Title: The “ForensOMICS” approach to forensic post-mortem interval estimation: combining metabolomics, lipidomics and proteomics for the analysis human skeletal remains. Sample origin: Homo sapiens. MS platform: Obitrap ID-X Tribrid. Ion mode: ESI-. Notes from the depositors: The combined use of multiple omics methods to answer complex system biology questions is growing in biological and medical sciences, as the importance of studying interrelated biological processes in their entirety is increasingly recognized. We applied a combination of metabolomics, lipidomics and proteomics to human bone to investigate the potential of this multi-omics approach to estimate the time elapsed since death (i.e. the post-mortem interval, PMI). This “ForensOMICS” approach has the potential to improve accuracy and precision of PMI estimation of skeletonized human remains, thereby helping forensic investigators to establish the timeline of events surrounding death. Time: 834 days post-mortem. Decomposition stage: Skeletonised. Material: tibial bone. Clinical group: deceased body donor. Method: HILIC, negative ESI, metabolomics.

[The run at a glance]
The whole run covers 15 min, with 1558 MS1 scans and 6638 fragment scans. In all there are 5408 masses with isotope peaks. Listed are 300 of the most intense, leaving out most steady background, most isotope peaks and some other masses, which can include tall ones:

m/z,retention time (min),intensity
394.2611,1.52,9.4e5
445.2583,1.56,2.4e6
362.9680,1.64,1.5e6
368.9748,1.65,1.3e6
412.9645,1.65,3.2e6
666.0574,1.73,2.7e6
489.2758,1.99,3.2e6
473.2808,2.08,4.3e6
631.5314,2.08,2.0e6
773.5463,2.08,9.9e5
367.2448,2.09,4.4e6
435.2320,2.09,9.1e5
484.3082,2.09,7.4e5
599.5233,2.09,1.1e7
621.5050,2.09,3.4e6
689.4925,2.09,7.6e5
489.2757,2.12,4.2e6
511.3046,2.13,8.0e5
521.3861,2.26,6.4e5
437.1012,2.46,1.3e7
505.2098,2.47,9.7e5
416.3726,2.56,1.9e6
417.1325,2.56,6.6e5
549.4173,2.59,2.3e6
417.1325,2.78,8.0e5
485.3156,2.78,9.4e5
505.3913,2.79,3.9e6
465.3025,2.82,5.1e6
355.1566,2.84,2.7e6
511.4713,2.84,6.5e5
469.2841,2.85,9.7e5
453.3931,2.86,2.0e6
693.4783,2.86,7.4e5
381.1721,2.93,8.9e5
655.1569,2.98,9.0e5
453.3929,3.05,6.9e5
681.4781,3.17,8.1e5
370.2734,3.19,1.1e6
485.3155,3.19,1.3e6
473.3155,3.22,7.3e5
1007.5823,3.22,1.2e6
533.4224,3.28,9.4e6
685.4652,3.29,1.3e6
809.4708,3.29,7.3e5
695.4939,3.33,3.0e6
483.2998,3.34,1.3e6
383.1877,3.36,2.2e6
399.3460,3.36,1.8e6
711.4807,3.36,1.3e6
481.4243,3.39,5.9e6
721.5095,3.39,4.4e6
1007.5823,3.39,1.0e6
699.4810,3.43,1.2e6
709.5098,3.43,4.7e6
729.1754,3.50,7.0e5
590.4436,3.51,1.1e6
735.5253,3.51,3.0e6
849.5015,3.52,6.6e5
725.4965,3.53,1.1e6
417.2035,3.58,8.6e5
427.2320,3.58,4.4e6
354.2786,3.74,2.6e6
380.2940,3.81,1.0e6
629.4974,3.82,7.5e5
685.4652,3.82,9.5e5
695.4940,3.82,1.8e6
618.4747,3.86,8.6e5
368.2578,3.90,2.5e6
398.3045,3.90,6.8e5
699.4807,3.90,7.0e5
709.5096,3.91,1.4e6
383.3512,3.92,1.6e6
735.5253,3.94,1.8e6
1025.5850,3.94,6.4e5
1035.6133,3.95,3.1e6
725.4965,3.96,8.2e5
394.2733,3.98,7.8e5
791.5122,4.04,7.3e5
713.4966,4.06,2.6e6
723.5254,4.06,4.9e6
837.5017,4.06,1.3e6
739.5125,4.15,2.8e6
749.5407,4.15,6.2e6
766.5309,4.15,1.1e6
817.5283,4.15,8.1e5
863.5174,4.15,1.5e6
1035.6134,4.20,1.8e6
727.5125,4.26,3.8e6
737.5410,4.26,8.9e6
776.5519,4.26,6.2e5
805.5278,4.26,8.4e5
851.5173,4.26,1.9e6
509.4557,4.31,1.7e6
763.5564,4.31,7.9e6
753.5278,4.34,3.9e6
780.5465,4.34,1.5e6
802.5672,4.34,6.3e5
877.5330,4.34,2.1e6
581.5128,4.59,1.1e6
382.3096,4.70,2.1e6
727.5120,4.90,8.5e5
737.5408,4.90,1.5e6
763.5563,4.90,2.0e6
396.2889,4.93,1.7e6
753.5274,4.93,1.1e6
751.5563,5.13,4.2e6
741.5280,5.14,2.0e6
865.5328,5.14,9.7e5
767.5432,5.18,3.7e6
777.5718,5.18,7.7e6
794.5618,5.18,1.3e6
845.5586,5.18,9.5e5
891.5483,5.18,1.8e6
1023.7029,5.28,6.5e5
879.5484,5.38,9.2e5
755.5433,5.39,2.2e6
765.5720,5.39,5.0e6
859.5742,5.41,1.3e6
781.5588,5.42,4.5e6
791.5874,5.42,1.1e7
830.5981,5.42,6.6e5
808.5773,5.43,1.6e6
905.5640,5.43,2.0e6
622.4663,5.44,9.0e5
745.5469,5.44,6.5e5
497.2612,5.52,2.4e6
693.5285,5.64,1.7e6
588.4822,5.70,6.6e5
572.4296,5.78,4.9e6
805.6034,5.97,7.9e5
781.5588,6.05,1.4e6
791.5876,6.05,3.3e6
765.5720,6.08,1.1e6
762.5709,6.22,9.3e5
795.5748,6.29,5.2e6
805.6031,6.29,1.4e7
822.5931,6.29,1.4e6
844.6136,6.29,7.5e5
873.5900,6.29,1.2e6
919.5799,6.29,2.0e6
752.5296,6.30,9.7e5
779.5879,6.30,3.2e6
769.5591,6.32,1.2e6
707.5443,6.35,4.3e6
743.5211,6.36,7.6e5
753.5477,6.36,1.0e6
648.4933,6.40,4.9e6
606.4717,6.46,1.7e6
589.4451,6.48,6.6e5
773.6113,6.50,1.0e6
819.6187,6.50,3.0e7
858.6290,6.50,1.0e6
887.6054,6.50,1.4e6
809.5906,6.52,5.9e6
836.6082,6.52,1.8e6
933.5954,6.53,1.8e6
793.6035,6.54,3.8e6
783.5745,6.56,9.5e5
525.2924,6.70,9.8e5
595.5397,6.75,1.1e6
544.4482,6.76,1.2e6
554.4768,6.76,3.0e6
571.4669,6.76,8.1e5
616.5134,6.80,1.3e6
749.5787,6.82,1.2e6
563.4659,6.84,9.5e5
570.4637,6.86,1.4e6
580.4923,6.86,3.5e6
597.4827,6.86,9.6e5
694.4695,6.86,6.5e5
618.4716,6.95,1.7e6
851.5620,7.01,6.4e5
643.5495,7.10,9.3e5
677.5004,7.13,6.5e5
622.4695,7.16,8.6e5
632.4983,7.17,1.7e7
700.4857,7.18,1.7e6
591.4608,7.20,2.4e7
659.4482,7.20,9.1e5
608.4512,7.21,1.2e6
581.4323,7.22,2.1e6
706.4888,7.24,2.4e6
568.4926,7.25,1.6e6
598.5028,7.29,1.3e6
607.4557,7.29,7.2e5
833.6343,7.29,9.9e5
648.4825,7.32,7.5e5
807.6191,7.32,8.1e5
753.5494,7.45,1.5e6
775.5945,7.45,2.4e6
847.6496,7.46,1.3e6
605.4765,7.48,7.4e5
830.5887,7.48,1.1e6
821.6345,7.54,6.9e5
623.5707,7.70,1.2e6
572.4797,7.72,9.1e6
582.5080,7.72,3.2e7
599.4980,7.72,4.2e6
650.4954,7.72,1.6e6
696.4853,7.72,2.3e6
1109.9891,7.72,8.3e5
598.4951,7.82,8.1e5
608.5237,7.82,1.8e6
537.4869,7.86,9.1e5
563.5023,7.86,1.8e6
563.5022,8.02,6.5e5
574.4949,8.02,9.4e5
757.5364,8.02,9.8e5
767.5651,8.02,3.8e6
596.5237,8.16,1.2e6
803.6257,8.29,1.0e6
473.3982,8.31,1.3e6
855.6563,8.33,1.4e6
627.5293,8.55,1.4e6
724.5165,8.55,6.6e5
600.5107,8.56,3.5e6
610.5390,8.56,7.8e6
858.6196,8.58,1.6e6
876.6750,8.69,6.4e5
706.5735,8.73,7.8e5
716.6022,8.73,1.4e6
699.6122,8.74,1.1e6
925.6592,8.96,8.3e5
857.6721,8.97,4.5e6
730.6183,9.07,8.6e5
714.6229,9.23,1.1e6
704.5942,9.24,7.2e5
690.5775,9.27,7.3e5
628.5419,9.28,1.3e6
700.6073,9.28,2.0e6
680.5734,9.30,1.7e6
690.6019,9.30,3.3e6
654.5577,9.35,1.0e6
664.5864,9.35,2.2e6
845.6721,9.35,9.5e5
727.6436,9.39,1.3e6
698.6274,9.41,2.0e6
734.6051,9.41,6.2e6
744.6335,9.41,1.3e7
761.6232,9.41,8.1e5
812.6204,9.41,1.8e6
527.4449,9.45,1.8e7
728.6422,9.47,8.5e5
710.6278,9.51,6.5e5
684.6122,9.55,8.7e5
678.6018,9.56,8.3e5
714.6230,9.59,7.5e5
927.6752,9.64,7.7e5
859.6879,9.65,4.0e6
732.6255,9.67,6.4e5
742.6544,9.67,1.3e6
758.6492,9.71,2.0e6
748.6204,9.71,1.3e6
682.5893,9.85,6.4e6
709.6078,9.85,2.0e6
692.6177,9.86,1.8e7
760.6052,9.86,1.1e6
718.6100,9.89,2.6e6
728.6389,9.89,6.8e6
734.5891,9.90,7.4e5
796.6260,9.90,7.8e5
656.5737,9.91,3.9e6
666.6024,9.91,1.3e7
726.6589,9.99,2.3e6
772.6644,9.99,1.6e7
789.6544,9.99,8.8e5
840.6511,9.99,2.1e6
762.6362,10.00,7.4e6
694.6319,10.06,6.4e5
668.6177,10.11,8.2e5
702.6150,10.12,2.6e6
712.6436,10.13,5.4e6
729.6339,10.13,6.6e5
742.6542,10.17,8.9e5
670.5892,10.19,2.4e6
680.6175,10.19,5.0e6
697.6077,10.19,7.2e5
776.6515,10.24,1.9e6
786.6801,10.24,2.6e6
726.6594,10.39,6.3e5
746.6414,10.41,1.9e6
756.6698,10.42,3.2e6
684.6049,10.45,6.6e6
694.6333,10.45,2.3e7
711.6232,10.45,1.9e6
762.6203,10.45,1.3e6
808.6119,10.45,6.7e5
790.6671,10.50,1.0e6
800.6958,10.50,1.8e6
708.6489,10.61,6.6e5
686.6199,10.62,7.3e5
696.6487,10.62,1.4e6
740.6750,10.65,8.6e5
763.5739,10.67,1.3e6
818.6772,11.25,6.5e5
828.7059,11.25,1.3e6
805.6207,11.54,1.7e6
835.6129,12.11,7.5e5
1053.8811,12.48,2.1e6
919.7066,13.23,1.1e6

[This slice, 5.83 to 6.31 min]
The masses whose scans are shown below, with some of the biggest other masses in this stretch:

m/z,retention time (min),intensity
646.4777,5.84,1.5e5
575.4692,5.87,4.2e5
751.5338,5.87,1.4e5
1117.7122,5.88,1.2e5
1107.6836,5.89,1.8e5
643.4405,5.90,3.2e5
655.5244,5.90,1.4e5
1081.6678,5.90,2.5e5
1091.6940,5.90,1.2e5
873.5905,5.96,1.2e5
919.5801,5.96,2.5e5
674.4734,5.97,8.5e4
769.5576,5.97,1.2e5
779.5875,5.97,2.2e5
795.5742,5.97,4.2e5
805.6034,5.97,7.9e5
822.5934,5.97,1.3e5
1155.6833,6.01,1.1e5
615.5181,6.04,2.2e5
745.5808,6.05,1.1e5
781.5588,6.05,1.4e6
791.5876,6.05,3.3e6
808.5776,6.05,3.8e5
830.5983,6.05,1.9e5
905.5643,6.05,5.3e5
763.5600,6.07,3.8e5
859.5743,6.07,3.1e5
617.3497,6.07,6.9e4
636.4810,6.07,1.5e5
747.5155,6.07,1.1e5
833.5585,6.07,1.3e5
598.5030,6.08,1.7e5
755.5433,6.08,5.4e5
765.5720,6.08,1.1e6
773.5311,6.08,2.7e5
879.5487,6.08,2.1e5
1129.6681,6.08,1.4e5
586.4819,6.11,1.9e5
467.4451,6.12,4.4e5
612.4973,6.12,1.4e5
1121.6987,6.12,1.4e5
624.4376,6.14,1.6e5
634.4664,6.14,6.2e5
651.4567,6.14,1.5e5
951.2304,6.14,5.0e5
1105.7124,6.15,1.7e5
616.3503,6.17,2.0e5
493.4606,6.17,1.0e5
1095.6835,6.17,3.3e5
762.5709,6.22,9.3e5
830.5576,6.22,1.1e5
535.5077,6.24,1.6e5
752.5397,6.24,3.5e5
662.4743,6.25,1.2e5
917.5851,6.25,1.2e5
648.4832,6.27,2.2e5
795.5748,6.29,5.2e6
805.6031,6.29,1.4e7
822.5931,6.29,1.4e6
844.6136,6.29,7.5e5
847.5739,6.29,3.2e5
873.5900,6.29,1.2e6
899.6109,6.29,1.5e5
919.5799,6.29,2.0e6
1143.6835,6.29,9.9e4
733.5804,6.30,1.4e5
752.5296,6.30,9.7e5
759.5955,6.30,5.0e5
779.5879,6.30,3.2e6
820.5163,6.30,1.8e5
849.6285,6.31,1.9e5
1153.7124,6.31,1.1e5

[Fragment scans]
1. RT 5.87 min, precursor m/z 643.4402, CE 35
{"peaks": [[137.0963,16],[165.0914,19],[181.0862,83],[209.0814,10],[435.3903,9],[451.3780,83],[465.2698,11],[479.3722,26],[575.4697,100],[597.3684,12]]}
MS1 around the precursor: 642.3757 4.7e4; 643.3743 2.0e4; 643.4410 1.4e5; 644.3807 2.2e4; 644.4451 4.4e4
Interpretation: Ion formula probably C35H63O10-.
Peaks: m/z 479.3722 C29H51O5-; m/z 465.2698 C22H41O10-; m/z 451.3780 C28H51O4-; m/z 209.0814 C11H13O4-; m/z 181.0862 C10H13O3-; m/z 165.0914 C10H13O2-; m/z 137.0963 C9H13O-

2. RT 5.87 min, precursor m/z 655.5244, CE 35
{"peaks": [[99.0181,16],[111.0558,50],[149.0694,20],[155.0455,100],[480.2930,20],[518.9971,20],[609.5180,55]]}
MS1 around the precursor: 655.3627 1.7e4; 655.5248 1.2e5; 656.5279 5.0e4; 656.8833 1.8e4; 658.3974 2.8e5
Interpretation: Ion formula probably C37H71N2O7-. This ion alone may not settle the call.
Peaks: m/z 609.5180 C36H69N2O5- (CH2O2 lost); m/z 155.0455 C6H7N2O3-; m/z 111.0558 C5H7N2O-; m/z 99.0181 C3H3N2O2-

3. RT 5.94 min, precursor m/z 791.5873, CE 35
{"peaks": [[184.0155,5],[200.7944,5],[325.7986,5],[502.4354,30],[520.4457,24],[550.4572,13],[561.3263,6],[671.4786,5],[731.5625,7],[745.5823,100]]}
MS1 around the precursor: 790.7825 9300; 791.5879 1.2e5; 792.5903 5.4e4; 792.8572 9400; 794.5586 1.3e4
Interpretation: Ion formula probably C42H84N2O9P-. This scan alone may not settle the call.
Peaks: m/z 745.5823 C41H82N2O7P- (CH2O2 lost); m/z 731.5625 C40H80N2O7P- (C2H4O2 lost); m/z 550.4572 C30H65NO5P-; m/z 520.4457 C29H63NO4P-; m/z 502.4354 C29H61NO3P-; m/z 184.0155 C7H7NO3P-

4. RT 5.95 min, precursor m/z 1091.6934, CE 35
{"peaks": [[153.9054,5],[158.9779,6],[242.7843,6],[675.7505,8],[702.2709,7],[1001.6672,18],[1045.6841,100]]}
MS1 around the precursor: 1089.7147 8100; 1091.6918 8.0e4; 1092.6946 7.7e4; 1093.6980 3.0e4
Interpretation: Ion formula probably C57H105O15P2-.
Peaks: m/z 1045.6841 C56H103O13P2- (CH2O2 lost)
Candidates for C56H104O13P2 [M+HCOO]-, with the chance of each: CCCCCC=CCC=CCC=CCC=CCCCCCCCCCCCCCCCCCCCCCC(=O)OC(COC(=O)CCCCCCCCCCC)COP(=O)(O)OCC(O)COP(=O)(O)O: 0.10; CCCCCC=CCC=CCC=CCC=CCCCCCCCCCCCCCCCCCCCC(=O)OC(COC(=O)CCCCCCCCCCCCC)COP(=O)(O)OCC(O)COP(=O)(O)O: 0.04; none of these: 0.86

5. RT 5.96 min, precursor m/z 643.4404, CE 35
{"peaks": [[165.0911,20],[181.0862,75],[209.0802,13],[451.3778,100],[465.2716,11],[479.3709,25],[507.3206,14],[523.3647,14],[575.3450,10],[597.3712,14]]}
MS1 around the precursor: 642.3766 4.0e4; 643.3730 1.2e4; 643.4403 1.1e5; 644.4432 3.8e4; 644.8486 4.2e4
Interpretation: Ion formula probably C35H63O10-.
Peaks: m/z 523.3647 C30H51O7-; m/z 479.3709 C29H51O5-; m/z 465.2716 C22H41O10-; m/z 451.3778 C28H51O4-; m/z 209.0802 C11H13O4-; m/z 181.0862 C10H13O3-; m/z 165.0911 C10H13O2-

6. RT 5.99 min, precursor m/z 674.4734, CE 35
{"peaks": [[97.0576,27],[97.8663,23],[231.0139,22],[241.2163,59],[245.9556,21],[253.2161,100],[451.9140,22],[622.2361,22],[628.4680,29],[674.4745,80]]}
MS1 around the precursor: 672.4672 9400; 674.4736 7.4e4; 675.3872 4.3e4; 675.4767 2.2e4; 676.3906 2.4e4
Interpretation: Ion formula probably C36H69NO8P-.
Peaks: m/z 674.4745 precursor; m/z 628.4680 C35H67NO6P- (CH2O2 lost); m/z 253.2161 C16H29O2-; m/z 241.2163 C15H29O2-

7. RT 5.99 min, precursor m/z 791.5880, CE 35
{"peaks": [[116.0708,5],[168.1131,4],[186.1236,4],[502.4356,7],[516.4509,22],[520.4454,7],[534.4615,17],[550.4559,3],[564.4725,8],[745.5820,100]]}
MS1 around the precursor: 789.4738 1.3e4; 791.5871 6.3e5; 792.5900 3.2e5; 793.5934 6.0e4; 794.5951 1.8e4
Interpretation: Precursor loses CH2O2 to 745.5820.

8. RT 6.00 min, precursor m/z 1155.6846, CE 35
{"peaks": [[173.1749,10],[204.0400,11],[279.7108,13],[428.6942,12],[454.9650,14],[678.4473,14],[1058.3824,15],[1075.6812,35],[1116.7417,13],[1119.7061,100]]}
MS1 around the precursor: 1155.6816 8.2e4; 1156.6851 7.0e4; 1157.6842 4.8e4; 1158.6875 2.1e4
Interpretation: Precursor loses HCl to 1119.7061.

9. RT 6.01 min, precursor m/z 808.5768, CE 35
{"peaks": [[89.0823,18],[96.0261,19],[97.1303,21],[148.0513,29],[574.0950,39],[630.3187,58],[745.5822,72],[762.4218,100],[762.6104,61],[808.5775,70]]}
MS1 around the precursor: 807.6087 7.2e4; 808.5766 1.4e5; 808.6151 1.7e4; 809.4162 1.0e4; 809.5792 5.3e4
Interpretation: Comes out with scan 3, and together they fit one molecule, C41H83N2O7P, as [M+HCOO]- there and [M+NO3]- here. From this scan alone: Ion formula probably C42H82NO13-. This ion alone may not settle the call. Much of the strong signal is not assigned to this ion.

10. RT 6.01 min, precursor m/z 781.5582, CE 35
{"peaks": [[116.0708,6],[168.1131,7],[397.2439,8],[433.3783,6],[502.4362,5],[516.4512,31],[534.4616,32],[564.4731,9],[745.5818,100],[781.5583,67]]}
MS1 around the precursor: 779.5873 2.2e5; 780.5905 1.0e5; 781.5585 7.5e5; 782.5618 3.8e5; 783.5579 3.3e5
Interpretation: Elutes with scan 3, and the two masses fit one molecule, C41H83N2O7P, as [M+HCOO]- there and [M+Cl]- here. From this scan alone: Precursor loses HCl to 745.5818.

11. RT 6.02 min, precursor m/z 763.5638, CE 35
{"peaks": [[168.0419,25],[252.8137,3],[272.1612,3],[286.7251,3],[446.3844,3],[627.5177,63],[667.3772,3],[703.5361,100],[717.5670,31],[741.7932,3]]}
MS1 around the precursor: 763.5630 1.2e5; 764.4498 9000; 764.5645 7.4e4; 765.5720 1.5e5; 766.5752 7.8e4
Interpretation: Ion formula probably C40H80N2O9P-. This scan alone may not settle the call.
Peaks: m/z 703.5361 C38H76N2O7P- (C2H4O2 lost); m/z 168.0419 C4H11NO4P-

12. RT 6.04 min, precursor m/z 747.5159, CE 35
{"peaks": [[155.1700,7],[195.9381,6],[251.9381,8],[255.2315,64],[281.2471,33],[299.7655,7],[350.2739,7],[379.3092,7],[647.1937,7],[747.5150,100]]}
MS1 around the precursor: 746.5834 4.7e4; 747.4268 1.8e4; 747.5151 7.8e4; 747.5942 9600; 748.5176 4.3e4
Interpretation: Likely formula C40H77O10P ([M-H]-, ion C40H76O10P-).
Peaks: m/z 747.5150 precursor; m/z 281.2471 C18H33O2-; m/z 255.2315 C16H31O2-

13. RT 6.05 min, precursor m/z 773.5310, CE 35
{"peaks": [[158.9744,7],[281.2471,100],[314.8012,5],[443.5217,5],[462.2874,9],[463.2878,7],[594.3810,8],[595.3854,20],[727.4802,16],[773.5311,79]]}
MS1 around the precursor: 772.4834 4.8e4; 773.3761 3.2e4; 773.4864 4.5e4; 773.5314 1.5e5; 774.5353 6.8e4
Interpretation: Ion formula probably C42H78O10P-. This scan alone may not settle the call.
Peaks: m/z 773.5311 precursor; m/z 281.2471 C18H33O2-

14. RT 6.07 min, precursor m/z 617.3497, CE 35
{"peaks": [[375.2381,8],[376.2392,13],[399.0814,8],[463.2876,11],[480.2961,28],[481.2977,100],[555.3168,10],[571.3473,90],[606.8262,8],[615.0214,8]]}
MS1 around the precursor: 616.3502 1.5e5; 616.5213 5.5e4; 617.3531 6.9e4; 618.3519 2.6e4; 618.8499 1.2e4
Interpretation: Precursor loses CH2O2 to 571.3473. Tentative formulas, best first: C39H45N4O3-, score 0.09.

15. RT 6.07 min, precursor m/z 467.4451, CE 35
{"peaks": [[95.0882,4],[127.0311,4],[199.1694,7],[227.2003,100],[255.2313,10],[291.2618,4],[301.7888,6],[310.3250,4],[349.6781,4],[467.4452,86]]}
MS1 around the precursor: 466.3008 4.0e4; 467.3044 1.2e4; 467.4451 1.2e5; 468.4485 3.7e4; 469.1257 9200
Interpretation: Likely formula C30H60O3 ([M-H]-, ion C30H59O3-).
Peaks: m/z 467.4452 precursor; m/z 255.2313 C16H31O2-; m/z 227.2003 C14H27O2-; m/z 199.1694 C12H23O2-
Candidates for C30H60O3 [M-H]-, with the chance of each: 16-hydroxyhexadecyl tetradecanoate, CCCCCCCCCCCCCC(=O)OCCCCCCCCCCCCCCCCO: 0.07; 2-hydroxyhexadecyl tetradecanoate, CCCCCCCCCCCCCCC(O)COC(=O)CCCCCCCCCCCCC: 0.04; none of these: 0.89

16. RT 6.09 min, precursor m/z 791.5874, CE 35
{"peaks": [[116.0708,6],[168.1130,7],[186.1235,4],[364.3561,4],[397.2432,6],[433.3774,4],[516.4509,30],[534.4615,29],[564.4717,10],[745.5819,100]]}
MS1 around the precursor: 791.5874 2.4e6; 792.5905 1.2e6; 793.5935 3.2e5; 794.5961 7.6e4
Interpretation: Precursor loses CH2O2 to 745.5819.

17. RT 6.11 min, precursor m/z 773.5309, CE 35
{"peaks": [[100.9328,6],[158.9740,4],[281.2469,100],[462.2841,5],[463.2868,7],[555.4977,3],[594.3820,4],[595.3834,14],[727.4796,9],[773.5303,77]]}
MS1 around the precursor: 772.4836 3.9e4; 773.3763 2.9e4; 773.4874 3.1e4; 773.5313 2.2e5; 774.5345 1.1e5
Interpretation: [M-H]- of PG 18:1_18:1, C42H79O10P (rule-based lipid annotation).
Peaks: m/z 773.5303 precursor; m/z 281.2469 C18H33O2-

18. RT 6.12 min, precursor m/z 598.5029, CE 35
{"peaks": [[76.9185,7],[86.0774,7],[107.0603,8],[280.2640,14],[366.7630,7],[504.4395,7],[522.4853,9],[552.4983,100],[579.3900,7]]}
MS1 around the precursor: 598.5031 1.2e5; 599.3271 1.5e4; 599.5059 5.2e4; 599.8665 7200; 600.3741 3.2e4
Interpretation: Ion formula C35H68NO6-; adduct and structure open.
Peaks: m/z 552.4983 C34H66NO4- (CH2O2 lost); m/z 522.4853 C33H64NO3- (C2H4O3 lost); m/z 504.4395 C32H58NO3-; m/z 280.2640 C18H34NO-

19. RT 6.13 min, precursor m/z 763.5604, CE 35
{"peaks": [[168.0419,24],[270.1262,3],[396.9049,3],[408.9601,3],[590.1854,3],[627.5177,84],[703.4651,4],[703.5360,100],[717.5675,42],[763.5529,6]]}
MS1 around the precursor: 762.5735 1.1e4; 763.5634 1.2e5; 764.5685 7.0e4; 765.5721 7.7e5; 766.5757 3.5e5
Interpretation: Ion formula probably C40H80N2O9P-. This scan alone may not settle the call.

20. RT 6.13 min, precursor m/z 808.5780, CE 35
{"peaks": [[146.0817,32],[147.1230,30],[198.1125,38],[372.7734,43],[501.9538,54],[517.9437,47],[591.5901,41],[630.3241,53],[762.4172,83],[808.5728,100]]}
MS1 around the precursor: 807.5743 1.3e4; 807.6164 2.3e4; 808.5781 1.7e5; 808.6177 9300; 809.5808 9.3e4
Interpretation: Appears at about the same time as scan 3, and together they fit one molecule, C41H83N2O7P, as [M+HCOO]- there and [M+NO3]- here. Without that clue: Ion formula C42H82NO13-; adduct and structure open. This ion alone may not settle the call. Much of the strong signal is not assigned to this ion.

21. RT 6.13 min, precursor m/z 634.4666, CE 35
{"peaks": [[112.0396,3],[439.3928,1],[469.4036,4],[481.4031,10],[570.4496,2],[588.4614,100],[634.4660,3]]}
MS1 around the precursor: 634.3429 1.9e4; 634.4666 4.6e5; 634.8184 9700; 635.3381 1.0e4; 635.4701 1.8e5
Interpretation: Ion formula C37H64NO7-; adduct and structure open.
Peaks: m/z 634.4660 precursor; m/z 588.4614 C36H62NO5- (CH2O2 lost); m/z 481.4031 C33H53O2-

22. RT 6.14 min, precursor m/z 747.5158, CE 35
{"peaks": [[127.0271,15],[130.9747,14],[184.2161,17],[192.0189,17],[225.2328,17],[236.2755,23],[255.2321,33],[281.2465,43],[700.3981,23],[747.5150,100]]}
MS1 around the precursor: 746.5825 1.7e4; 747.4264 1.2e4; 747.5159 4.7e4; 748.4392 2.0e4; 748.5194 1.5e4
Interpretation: Likely formula C40H77O10P ([M-H]-, ion C40H76O10P-).

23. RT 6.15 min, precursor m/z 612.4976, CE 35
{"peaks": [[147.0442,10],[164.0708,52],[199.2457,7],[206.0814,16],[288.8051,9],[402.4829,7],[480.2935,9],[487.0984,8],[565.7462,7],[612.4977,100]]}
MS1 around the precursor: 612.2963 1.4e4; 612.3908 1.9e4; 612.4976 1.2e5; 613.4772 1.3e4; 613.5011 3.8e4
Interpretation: Tentative formulas, best first: C39H66NO4-, score 0.21.

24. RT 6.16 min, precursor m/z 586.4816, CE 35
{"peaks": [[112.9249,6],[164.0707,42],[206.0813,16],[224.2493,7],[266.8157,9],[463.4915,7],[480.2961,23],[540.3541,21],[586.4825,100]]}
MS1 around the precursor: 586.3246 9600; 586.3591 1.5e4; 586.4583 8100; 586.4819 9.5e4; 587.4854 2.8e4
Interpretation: Ion formula probably C37H64NO4-. This ion alone may not settle the call.

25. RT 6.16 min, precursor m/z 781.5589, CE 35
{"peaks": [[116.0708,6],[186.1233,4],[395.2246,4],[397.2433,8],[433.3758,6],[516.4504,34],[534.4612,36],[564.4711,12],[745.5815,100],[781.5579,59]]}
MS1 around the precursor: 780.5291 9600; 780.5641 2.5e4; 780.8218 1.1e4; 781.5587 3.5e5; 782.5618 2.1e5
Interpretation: This mass peaks at the same time as that of scan 3, and the two masses fit one molecule, C41H83N2O7P, as [M+HCOO]- there and [M+Cl]- here. Without that clue: Precursor loses HCl to 745.5815.

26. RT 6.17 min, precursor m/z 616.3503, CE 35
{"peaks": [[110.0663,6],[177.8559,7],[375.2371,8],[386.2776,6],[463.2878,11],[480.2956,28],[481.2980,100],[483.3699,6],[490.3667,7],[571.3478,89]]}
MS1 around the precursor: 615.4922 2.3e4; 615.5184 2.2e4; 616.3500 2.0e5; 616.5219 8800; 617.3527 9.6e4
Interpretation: Tentative formulas, best first: C34H50NO9-, score 0.15; C31H54NO9S-, score 0.11.

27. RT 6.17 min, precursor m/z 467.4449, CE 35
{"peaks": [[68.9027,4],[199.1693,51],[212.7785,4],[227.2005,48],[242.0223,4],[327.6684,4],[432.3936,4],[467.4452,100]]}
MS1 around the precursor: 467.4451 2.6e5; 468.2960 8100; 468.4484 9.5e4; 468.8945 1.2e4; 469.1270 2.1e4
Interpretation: Likely formula C30H60O3 ([M-H]-, ion C30H59O3-). Likely class: Fatty Acyls. This scan alone may not settle the call.
Peaks: m/z 467.4452 precursor; m/z 227.2005 C14H27O2-; m/z 199.1693 C12H23O2-

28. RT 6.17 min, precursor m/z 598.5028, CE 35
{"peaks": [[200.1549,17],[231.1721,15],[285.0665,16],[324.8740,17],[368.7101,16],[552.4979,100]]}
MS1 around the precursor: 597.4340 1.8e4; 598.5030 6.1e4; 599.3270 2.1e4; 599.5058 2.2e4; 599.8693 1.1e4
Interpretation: Ion formula probably C35H68NO6-.
Peaks: m/z 552.4979 C34H66NO4- (CH2O2 lost)

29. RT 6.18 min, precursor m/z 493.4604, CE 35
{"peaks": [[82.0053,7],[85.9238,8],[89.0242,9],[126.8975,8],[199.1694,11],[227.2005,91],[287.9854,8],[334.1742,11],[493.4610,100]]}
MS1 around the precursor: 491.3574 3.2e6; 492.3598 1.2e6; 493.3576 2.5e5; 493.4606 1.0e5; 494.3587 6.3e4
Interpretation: Ion formula probably C32H61O3-. The spectrum may be mixed.
Peaks: m/z 493.4610 precursor; m/z 227.2005 C14H27O2-; m/z 199.1694 C12H23O2-; m/z 89.0242 C3H5O3-
Candidates for C32H62O3 [M-H]-, with the chance of each: [(Z,12R)-12-hydroxyoctadec-9-enyl] tetradecanoate, CCCCCCCCCCCCCC(=O)OCCCCCCCCC=CCC(O)CCCCCC: 0.26; dodecanoyl icosanoate, CCCCCCCCCCCCCCCCCCCC(=O)OC(=O)CCCCCCCCCCC: 0.08; 14-hydroxytetradecyl (Z)-octadec-9-enoate, CCCCCCCCC=CCCCCCCCC(=O)OCCCCCCCCCCCCCCO: 0.05; none of these: 0.61

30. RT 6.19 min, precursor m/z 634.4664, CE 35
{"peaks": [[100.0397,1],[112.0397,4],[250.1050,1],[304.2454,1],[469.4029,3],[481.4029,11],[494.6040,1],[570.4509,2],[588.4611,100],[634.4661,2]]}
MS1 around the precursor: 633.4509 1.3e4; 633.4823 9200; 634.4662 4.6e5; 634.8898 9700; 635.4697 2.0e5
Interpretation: Ion formula C37H64NO7-; adduct and structure open.
Peaks: m/z 634.4661 precursor; m/z 588.4611 C36H62NO5- (CH2O2 lost); m/z 481.4029 C33H53O2-; m/z 112.0397 C5H6NO2-

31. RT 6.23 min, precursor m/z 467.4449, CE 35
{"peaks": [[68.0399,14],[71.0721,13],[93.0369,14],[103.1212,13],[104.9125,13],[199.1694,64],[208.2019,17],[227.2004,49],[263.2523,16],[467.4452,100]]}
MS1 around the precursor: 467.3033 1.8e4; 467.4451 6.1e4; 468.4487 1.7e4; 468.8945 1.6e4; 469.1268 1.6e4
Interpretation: Likely formula C30H60O3 ([M-H]-, ion C30H59O3-). This scan alone may not settle the call.
Peaks: m/z 467.4452 precursor; m/z 227.2004 C14H27O2-; m/z 199.1694 C12H23O2-

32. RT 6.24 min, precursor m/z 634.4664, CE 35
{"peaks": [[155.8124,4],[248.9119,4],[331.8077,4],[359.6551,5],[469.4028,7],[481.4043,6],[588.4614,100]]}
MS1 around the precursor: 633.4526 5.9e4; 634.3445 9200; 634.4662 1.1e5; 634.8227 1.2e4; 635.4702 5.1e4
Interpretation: Ion formula C37H64NO7-; adduct and structure open.
Peaks: m/z 588.4614 C36H62NO5- (CH2O2 lost); m/z 481.4043 C33H53O2-; m/z 469.4028 C32H53O2-

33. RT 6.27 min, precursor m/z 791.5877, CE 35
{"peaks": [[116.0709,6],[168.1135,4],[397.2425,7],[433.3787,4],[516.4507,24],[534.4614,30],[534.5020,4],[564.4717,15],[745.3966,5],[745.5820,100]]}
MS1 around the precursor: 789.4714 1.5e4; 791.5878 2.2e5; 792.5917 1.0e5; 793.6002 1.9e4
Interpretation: Precursor loses CH2O2 to 745.5820.

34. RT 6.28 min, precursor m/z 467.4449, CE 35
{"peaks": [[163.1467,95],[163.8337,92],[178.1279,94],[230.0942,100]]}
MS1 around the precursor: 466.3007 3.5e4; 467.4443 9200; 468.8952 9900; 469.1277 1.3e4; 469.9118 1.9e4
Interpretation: Ion formula probably C30H59O3-. This scan alone may not settle the call. Much of the strong signal is not assigned to this ion.

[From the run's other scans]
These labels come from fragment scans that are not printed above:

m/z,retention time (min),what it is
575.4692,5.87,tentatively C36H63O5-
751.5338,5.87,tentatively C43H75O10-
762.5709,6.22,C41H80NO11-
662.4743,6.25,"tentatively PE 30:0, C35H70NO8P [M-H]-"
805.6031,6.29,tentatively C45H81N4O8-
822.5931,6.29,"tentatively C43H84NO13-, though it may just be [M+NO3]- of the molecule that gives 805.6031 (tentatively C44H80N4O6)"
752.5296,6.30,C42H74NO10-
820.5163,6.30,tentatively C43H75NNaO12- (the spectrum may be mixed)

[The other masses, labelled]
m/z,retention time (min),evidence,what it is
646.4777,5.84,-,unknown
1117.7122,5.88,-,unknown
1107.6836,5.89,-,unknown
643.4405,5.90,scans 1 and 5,tentatively C35H63O10-
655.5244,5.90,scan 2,tentatively C37H71N2O7-
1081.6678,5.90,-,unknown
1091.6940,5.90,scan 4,tentatively C57H105O15P2-
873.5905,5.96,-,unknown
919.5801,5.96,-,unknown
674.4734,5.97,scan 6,tentatively C36H69NO8P-
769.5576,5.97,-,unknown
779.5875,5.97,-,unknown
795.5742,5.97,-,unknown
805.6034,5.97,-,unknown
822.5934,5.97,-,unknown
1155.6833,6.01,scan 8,unknown
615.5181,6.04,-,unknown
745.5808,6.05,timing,probably [M-H]- of the molecule that gives 791.5876 (tentatively C41H83N2O7P)
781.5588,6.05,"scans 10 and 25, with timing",probably [M+Cl]- of the molecule that gives 791.5876 (tentatively C41H83N2O7P)
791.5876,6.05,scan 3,"tentatively C42H84N2O9P-, which with 745.5808, 781.5588 and 859.5743 fits [M+HCOO]- of C41H83N2O7P"
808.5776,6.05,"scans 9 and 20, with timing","tentatively C42H82NO13- (the spectrum may be mixed), though it may just be [M+NO3]- of the molecule that gives 791.5876 (tentatively C41H83N2O7P)"
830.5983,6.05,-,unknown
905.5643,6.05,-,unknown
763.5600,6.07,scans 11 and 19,tentatively C40H80N2O9P-
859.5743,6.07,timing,probably [M+HCOO+HCOONa]- of the molecule that gives 791.5876 (tentatively C41H83N2O7P)
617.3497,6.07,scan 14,unknown
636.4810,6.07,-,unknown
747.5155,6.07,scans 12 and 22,probably C40H77O10P [M-H]-
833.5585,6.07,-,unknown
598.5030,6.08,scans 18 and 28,C35H68NO6-
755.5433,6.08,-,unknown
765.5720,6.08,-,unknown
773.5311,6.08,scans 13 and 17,"PG 18:1_18:1 or its isomer BMP, C42H79O10P [M-H]-"
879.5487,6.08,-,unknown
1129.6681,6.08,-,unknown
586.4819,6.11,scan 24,tentatively C37H64NO4-
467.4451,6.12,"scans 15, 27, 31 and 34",probably C30H60O3 [M-H]-
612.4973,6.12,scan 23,unknown
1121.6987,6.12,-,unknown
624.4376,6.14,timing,probably [M+Cl]- of the molecule that gives 634.4664 (C36H63NO5)
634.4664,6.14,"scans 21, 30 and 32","C37H64NO7-, which with 624.4376 and 651.4567 fits [M+HCOO]- of C36H63NO5"
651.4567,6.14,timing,probably [M+NO3]- of the molecule that gives 634.4664 (C36H63NO5)
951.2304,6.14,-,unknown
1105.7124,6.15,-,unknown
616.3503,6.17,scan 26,unknown
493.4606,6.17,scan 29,tentatively C32H61O3- (the spectrum may be mixed)
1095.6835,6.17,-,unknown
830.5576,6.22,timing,probably [M+HCOO+HCOONa]- of the molecule that gives 762.5709 (C40H79NO9)
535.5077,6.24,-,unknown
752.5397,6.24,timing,probably [M+Cl]- of the molecule that gives 762.5709 (C40H79NO9)
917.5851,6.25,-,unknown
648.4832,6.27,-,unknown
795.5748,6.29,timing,probably [M+Cl]- of the molecule that gives 805.6031 (tentatively C44H80N4O6)
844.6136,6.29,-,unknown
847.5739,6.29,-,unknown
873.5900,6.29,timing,probably [M+HCOO+HCOONa]- of the molecule that gives 805.6031 (tentatively C44H80N4O6)
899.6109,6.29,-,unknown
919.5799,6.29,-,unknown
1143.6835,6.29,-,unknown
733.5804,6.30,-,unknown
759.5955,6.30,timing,probably [M-H]- of the molecule that gives 805.6031 (tentatively C44H80N4O6)
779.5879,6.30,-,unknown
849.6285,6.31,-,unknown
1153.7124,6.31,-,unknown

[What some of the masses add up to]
- At 6.05 min, 4 masses probably come from one molecule, C41H83N2O7P: 791.5876 [M+HCOO]-, 745.5808 [M-H]-, 781.5588 [M+Cl]- and 859.5743 [M+HCOO+HCOONa]-.
- At 6.14 min, 3 masses probably come from one molecule, C36H63NO5: 634.4664 [M+HCOO]-, 624.4376 [M+Cl]- and 651.4567 [M+NO3]-.
- At 6.22 min, 3 masses probably come from one molecule, C40H79NO9: 762.5709 [M+HCOO]-, 752.5397 [M+Cl]- and 830.5576 [M+HCOO+HCOONa]-.
- At 6.29 min, 4 masses probably come from one molecule, C44H80N4O6: 805.6031 [M+HCOO]-, 759.5955 [M-H]-, 795.5748 [M+Cl]- and 873.5900 [M+HCOO+HCOONa]-.